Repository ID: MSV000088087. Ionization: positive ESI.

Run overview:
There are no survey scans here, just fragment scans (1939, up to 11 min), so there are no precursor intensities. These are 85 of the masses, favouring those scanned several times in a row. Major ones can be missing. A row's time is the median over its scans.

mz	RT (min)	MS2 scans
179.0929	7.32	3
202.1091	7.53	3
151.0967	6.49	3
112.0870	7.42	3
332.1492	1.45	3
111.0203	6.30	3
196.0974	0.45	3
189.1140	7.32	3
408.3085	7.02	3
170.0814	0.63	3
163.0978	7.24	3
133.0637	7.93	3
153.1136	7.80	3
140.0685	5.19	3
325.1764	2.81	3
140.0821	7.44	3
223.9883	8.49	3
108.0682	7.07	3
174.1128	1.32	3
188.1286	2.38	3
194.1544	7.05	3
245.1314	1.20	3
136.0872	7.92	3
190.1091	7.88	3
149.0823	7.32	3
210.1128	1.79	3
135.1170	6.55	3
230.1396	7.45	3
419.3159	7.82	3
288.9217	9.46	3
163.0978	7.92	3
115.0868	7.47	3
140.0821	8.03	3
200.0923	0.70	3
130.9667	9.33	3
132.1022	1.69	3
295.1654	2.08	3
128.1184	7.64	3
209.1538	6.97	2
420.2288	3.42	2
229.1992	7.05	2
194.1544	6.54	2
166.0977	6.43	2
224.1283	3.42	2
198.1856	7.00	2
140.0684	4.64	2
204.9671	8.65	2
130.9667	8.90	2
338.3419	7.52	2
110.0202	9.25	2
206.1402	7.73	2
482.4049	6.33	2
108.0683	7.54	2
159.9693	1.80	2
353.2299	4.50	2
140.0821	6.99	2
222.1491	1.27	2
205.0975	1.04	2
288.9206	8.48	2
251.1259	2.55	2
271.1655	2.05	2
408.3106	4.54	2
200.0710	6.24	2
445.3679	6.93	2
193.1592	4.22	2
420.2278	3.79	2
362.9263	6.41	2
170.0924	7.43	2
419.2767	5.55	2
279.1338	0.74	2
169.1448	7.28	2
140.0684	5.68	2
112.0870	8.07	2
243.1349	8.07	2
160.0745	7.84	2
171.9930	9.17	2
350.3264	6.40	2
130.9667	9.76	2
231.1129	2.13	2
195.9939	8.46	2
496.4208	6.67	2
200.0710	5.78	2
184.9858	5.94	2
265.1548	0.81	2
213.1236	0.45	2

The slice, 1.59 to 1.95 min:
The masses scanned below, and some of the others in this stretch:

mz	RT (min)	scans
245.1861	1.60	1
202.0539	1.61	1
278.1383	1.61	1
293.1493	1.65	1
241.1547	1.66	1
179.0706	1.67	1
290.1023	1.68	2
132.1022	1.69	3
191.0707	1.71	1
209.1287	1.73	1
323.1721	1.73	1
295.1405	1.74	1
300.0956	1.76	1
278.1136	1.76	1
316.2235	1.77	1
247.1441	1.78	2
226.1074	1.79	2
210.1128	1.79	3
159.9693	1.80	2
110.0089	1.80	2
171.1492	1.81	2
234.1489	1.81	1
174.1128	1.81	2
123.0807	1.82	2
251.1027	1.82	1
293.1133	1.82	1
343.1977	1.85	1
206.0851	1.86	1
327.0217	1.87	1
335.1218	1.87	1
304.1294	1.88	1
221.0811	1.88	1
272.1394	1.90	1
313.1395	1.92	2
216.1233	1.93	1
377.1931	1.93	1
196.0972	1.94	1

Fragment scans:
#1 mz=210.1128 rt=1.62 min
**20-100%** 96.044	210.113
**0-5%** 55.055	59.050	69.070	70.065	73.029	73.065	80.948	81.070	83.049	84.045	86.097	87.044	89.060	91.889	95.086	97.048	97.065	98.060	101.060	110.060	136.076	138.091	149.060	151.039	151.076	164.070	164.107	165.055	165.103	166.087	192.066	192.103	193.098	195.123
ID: Composition C11H16NO3+; not identified further.
Peak formulas, by exact mass: 55.055 C4H7+; 59.050 C3H7O+; 69.070 C5H9+; 70.065 C4H8N+; 73.029 C3H5O2+; 73.065 C4H9O+; 81.070 C6H9+; 84.045 C4H6NO+; 86.097 C5H12N+; 87.044 C4H7O2+; 96.044 C5H6NO+; 97.065 C6H9O+; 98.060 C5H8NO+; 101.060 C5H9O2+; 110.060 C6H8NO+; 136.076 C8H10NO+; 149.060 C9H9O2+; 151.039 C8H7O3+; 164.070 C9H10NO2+; 164.107 C10H14NO+; 165.055 C9H9O3+; 166.087 C9H12NO2+; 192.103 C11H14NO2+; 210.113 precursor

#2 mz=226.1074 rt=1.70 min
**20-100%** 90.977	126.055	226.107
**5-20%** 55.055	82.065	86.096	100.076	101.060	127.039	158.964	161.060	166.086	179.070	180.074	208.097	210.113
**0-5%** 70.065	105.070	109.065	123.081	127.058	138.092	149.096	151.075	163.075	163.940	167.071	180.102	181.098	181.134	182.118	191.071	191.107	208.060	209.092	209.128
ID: Best ion formula, uncertain: C11H16NO4+.
Peak formulas, by exact mass: 55.055 C4H7+; 70.065 C4H8N+; 82.065 C5H8N+; 86.096 C5H12N+; 100.076 C5H10NO+; 101.060 C5H9O2+; 105.070 C8H9+; 109.065 C7H9O+; 123.081 C8H11O+; 126.055 C6H8NO2+; 127.039 C6H7O3+; 138.092 C8H12NO+; 149.096 C10H13O+; 151.075 C9H11O2+; 161.060 C10H9O2+; 163.075 C10H11O2+; 166.086 C9H12NO2+; 167.071 C9H11O3+; 179.070 C10H11O3+; 180.102 C10H14NO2+; 182.118 C10H16NO2+; 191.071 C11H11O3+; 208.097 C11H14NO3+; 226.107 precursor

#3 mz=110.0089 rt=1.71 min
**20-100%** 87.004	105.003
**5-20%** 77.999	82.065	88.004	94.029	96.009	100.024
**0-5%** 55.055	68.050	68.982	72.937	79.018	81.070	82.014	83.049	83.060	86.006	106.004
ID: Probably not a sample metabolite as such: magnesium adduct ion, MgC3H4NO2+.

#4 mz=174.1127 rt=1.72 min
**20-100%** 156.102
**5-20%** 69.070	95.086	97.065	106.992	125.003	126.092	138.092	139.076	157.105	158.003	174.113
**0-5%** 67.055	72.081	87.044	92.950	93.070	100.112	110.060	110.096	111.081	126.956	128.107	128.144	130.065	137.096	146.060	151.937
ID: Ion C8H16NO3+, likely [M+H]+ of C8H15NO3; structure open.
Possible structures for C8H15NO3 [M+H]+ (probability): 8-amino-3-oxooctanoic acid, NCCCCCC(=O)CC(=O)O 0.10; none of these 0.90
Peak formulas, by exact mass: 69.070 C5H9+; 87.044 C4H7O2+; 95.086 C7H11+; 97.065 C6H9O+; 100.112 C6H14N+; 126.092 C7H12NO+; 128.107 C7H14NO+; 138.092 C8H12NO+; 139.076 C8H11O2+; 156.102 C8H14NO2+; 174.113 precursor

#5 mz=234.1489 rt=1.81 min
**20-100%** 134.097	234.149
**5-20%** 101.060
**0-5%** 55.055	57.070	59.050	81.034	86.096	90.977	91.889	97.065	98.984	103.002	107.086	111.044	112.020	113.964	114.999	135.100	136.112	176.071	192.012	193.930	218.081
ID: Composition C14H20NO2+; not identified further.
Peak formulas, by exact mass: 55.055 C4H7+; 57.070 C4H9+; 59.050 C3H7O+; 81.034 C5H5O+; 86.096 C5H12N+; 97.065 C6H9O+; 101.060 C5H9O2+; 107.086 C8H11+; 111.044 C6H7O2+; 134.097 C9H12N+; 136.112 C9H14N+; 176.071 C10H10NO2+; 234.149 precursor

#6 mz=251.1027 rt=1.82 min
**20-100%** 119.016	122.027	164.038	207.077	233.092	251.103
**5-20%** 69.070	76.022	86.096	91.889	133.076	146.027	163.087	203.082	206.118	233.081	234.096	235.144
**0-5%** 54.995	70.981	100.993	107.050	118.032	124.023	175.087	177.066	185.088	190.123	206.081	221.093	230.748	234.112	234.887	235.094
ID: Ion C12H15N2O4+, likely [M+H]+ of C12H14N2O4; structure open. A better scan would help confirm this.
Peak formulas, by exact mass: 69.070 C5H9+; 107.050 C7H7O+; 133.076 C8H9N2+; 163.087 C9H11N2O+; 175.087 C10H11N2O+; 177.066 C9H9N2O2+; 203.082 C11H11N2O2+; 206.081 C11H12NO3+; 207.077 C10H11N2O3+; 221.093 C11H13N2O3+; 233.092 C12H13N2O3+; 251.103 precursor

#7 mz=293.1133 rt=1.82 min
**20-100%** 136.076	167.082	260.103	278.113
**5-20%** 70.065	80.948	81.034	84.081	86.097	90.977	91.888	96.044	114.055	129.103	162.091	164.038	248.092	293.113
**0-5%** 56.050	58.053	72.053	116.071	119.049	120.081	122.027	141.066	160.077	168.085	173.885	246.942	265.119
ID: Best ion formula, uncertain: C14H17N2O5+.
Peak formulas, by exact mass: 70.065 C4H8N+; 81.034 C5H5O+; 84.081 C5H10N+; 86.097 C5H12N+; 96.044 C5H6NO+; 114.055 C5H8NO2+; 116.071 C5H10NO2+; 119.049 C8H7O+; 120.081 C8H10N+; 129.103 C6H13N2O+; 136.076 C8H10NO+; 141.066 C6H9N2O2+; 160.077 C10H10NO+; 162.091 C10H12NO+; 167.082 C8H11N2O2+; 248.092 C13H14NO4+; 265.119 C13H17N2O4+; 293.113 precursor

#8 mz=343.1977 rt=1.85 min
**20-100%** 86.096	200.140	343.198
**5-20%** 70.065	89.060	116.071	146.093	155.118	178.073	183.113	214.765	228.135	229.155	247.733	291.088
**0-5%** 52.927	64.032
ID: Ion C15H27N4O5+, likely [M+H]+ of C15H26N4O5; structure open. Likely class: Carboxylic acids and derivatives.
Possible structures for C15H26N4O5 [M+H]+ (probability): Asn-Ile-Pro, CCC(C)C(NC(=O)C(N)CC(N)=O)C(=O)N1CCCC1C(=O)O 0.27; Asn-Leu-Pro, CC(C)CC(NC(=O)C(N)CC(N)=O)C(=O)N1CCCC1C(=O)O 0.09; none of these 0.64
Peak formulas, by exact mass: 70.065 C4H8N+; 86.096 C5H12N+; 89.060 C4H9O2+; 116.071 C5H10NO2+; 146.093 C5H12N3O2+; 155.118 C8H15N2O+; 178.073 C9H10N2O2+•; 183.113 C9H15N2O2+; 200.140 C9H18N3O2+; 228.135 C10H18N3O3+; 229.155 C11H21N2O3+; 343.198 precursor

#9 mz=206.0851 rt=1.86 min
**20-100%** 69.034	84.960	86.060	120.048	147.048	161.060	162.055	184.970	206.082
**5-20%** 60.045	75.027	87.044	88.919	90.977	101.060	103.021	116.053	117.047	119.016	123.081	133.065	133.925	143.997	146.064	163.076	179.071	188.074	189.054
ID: Ion C8H16NO3S+, likely [M+H]+ of C8H15NO3S; structure open.
Peak formulas, by exact mass: 60.045 C2H6NO+; 69.034 C4H5O+; 75.027 C3H7S+; 86.060 C4H8NO+; 87.044 C4H7O2+; 101.060 C5H9O2+; 103.021 C4H7OS+; 116.053 C5H10NS+; 119.016 C4H7O2S+; 120.048 C4H10NOS+; 123.081 C8H11O+; 146.064 C6H12NOS+; 147.048 C6H11O2S+; 188.074 C8H14NO2S+

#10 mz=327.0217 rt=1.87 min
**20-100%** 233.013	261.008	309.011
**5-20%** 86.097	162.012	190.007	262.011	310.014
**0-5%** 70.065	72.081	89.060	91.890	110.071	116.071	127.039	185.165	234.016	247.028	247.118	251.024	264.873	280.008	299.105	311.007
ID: Likely Hirudonucleodisulfide b, CSc1c(C(O)CO)sc2nc3[nH]c(=O)[nH]c(=O)c3nc12 (C11H10N4O4S2, [M+H]+).
Possible structures for C11H10N4O4S2 [M+H]+ (probability): Hirudonucleodisulfide b, CSc1c(C(O)CO)sc2nc3[nH]c(=O)[nH]c(=O)c3nc12 0.72; none of these 0.28
Peak formulas, by exact mass: 162.012 C7H4N3S+; 233.013 C9H5N4O2S+; 309.011 C11H9N4O3S2+

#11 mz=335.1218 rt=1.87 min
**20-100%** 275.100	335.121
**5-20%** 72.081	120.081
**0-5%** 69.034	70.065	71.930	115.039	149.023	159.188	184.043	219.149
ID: Best ion formula, uncertain: C14H20N2NaO6+. A better scan would help confirm this.
Peak formulas, by exact mass: 69.034 C4H5O+; 70.065 C4H8N+; 72.081 C4H10N+; 115.039 C5H7O3+; 120.081 C8H10N+; 149.023 C8H5O3+; 275.100 C12H16N2NaO4+; 335.121 precursor

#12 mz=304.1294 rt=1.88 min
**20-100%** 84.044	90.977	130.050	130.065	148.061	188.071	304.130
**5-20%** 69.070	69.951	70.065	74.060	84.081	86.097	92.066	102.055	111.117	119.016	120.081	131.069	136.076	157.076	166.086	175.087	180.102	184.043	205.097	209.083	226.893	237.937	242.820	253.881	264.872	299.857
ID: Best ion formula, uncertain: C15H18N3O4+. Likely class: Carboxylic acids and derivatives.
Possible structures for C15H17N3O4 [M+H]+ (probability): indol-3-ylacetylglutamine, NC(=O)CCC(NC(=O)Cc1c[nH]c2ccccc12)C(=O)O 0.38; none of these 0.62
Peak formulas, by exact mass: 69.070 C5H9+; 70.065 C4H8N+; 74.060 C3H8NO+; 84.044 C4H6NO+; 84.081 C5H10N+; 86.097 C5H12N+; 102.055 C4H8NO2+; 120.081 C8H10N+; 130.050 C5H8NO3+; 130.065 C9H8N+; 136.076 C8H10NO+; 148.061 C5H10NO4+; 157.076 C10H9N2+; 166.086 C9H12NO2+; 175.087 C10H11N2O+; 180.102 C10H14NO2+; 188.071 C11H10NO2+; 205.097 C11H13N2O2+; 209.083 C14H11NO+•; 304.130 precursor

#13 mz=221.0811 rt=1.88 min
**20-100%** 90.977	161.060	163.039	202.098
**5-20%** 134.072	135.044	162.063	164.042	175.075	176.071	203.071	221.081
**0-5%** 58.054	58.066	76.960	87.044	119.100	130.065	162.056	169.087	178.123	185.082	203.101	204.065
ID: [M+H]+ of C12H12O4; best candidate, uncertain: hispolon, CC(=O)C=C(O)C=Cc1ccc(O)c(O)c1.
Possible structures for C12H12O4 [M+H]+ (probability): hispolon, CC(=O)C=C(O)C=Cc1ccc(O)c(O)c1 0.64; none of these 0.36
Peak formulas, by exact mass: 135.044 C8H7O2+; 161.060 C10H9O2+; 163.039 C9H7O3+; 175.075 C11H11O2+; 203.071 C12H11O3+; 221.081 precursor

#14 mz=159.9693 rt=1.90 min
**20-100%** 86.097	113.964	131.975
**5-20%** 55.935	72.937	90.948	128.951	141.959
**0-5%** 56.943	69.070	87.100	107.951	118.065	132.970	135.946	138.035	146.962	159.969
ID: Likely inorganic or metal-containing ion.

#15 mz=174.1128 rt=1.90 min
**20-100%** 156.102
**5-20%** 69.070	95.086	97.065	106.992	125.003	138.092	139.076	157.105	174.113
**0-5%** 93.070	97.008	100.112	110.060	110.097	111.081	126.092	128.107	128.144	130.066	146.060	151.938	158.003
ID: Ion C8H16NO3+, likely [M+H]+ of C8H15NO3; structure open.
Possible structures for C8H15NO3 [M+H]+ (probability): 8-amino-3-oxooctanoic acid, NCCCCCC(=O)CC(=O)O 0.10; none of these 0.90
Peak formulas, by exact mass: 69.070 C5H9+; 95.086 C7H11+; 97.065 C6H9O+; 110.060 C6H8NO+; 126.092 C7H12NO+; 138.092 C8H12NO+; 139.076 C8H11O2+; 156.102 C8H14NO2+; 174.113 precursor

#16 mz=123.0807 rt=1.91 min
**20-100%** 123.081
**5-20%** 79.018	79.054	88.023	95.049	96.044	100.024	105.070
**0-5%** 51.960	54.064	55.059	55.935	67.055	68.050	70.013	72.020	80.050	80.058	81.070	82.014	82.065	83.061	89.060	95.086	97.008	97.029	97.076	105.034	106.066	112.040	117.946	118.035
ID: Ion C8H11O+, likely [M+H]+ of C8H10O; structure open.

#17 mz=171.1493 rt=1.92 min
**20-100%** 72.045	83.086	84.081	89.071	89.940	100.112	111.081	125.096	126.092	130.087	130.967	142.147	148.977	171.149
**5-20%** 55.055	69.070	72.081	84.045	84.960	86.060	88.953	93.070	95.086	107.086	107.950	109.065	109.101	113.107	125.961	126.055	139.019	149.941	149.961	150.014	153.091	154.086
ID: Best ion formula, uncertain: C9H19N2O+.
Peak formulas, by exact mass: 55.055 C4H7+; 69.070 C5H9+; 72.045 C3H6NO+; 72.081 C4H10N+; 83.086 C6H11+; 84.045 C4H6NO+; 84.081 C5H10N+; 86.060 C4H8NO+; 89.071 C3H9N2O+; 93.070 C7H9+; 95.086 C7H11+; 100.112 C6H14N+; 107.086 C8H11+; 109.101 C8H13+; 111.081 C7H11O+; 113.107 C6H13N2+; 125.096 C8H13O+; 126.092 C7H12NO+; 171.149 precursor

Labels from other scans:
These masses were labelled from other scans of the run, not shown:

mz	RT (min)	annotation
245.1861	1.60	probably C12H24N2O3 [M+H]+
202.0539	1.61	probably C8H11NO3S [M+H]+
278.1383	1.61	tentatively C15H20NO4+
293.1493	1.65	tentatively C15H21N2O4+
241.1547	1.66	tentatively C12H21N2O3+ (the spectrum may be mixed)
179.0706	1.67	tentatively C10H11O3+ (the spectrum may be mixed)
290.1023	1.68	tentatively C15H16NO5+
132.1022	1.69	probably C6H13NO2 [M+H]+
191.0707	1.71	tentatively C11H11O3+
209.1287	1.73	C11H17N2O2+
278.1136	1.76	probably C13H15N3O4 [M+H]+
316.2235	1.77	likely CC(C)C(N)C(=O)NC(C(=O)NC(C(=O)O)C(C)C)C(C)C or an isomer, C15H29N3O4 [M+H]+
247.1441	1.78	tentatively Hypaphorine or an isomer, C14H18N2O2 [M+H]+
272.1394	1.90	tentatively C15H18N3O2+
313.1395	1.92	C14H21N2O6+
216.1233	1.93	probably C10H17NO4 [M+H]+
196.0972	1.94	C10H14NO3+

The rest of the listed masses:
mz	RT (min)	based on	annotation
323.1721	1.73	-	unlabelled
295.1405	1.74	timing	probably [M+NH4]+ of the molecule that gives 278.1136 (C13H15N3O4)
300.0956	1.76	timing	probably [M+Na]+ of the molecule that gives 278.1136 (C13H15N3O4)
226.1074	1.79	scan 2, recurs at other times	tentatively C11H16NO4+ (perhaps background, or a peak's tail)
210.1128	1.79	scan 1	C11H16NO3+
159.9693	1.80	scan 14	probably an inorganic or metal-containing ion
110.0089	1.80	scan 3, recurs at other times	probably a magnesium adduct ion (perhaps background, or a peak's tail)
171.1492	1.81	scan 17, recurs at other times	tentatively C9H19N2O+ (perhaps background, or a peak's tail)
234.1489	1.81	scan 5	C14H20NO2+
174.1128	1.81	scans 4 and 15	probably C8H15NO3 [M+H]+
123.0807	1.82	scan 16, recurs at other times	probably C8H10O [M+H]+ (perhaps background, or a peak's tail)
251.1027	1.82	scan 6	probably C12H14N2O4 [M+H]+
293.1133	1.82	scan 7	tentatively C14H17N2O5+
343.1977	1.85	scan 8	probably C15H26N4O5 [M+H]+
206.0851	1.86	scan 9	probably C8H15NO3S [M+H]+
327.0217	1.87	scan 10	likely Hirudonucleodisulfide b, C11H10N4O4S2 [M+H]+
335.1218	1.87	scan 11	tentatively C14H20N2NaO6+
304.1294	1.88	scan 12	tentatively C15H18N3O4+
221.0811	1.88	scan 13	tentatively hispolon, C12H12O4 [M+H]+
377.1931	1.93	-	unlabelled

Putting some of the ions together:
- At 1.76 min, 3 masses probably come from one molecule, C13H15N3O4: 278.1136 [M+H]+, 300.0956 [M+Na]+ and 295.1405 [M+NH4]+.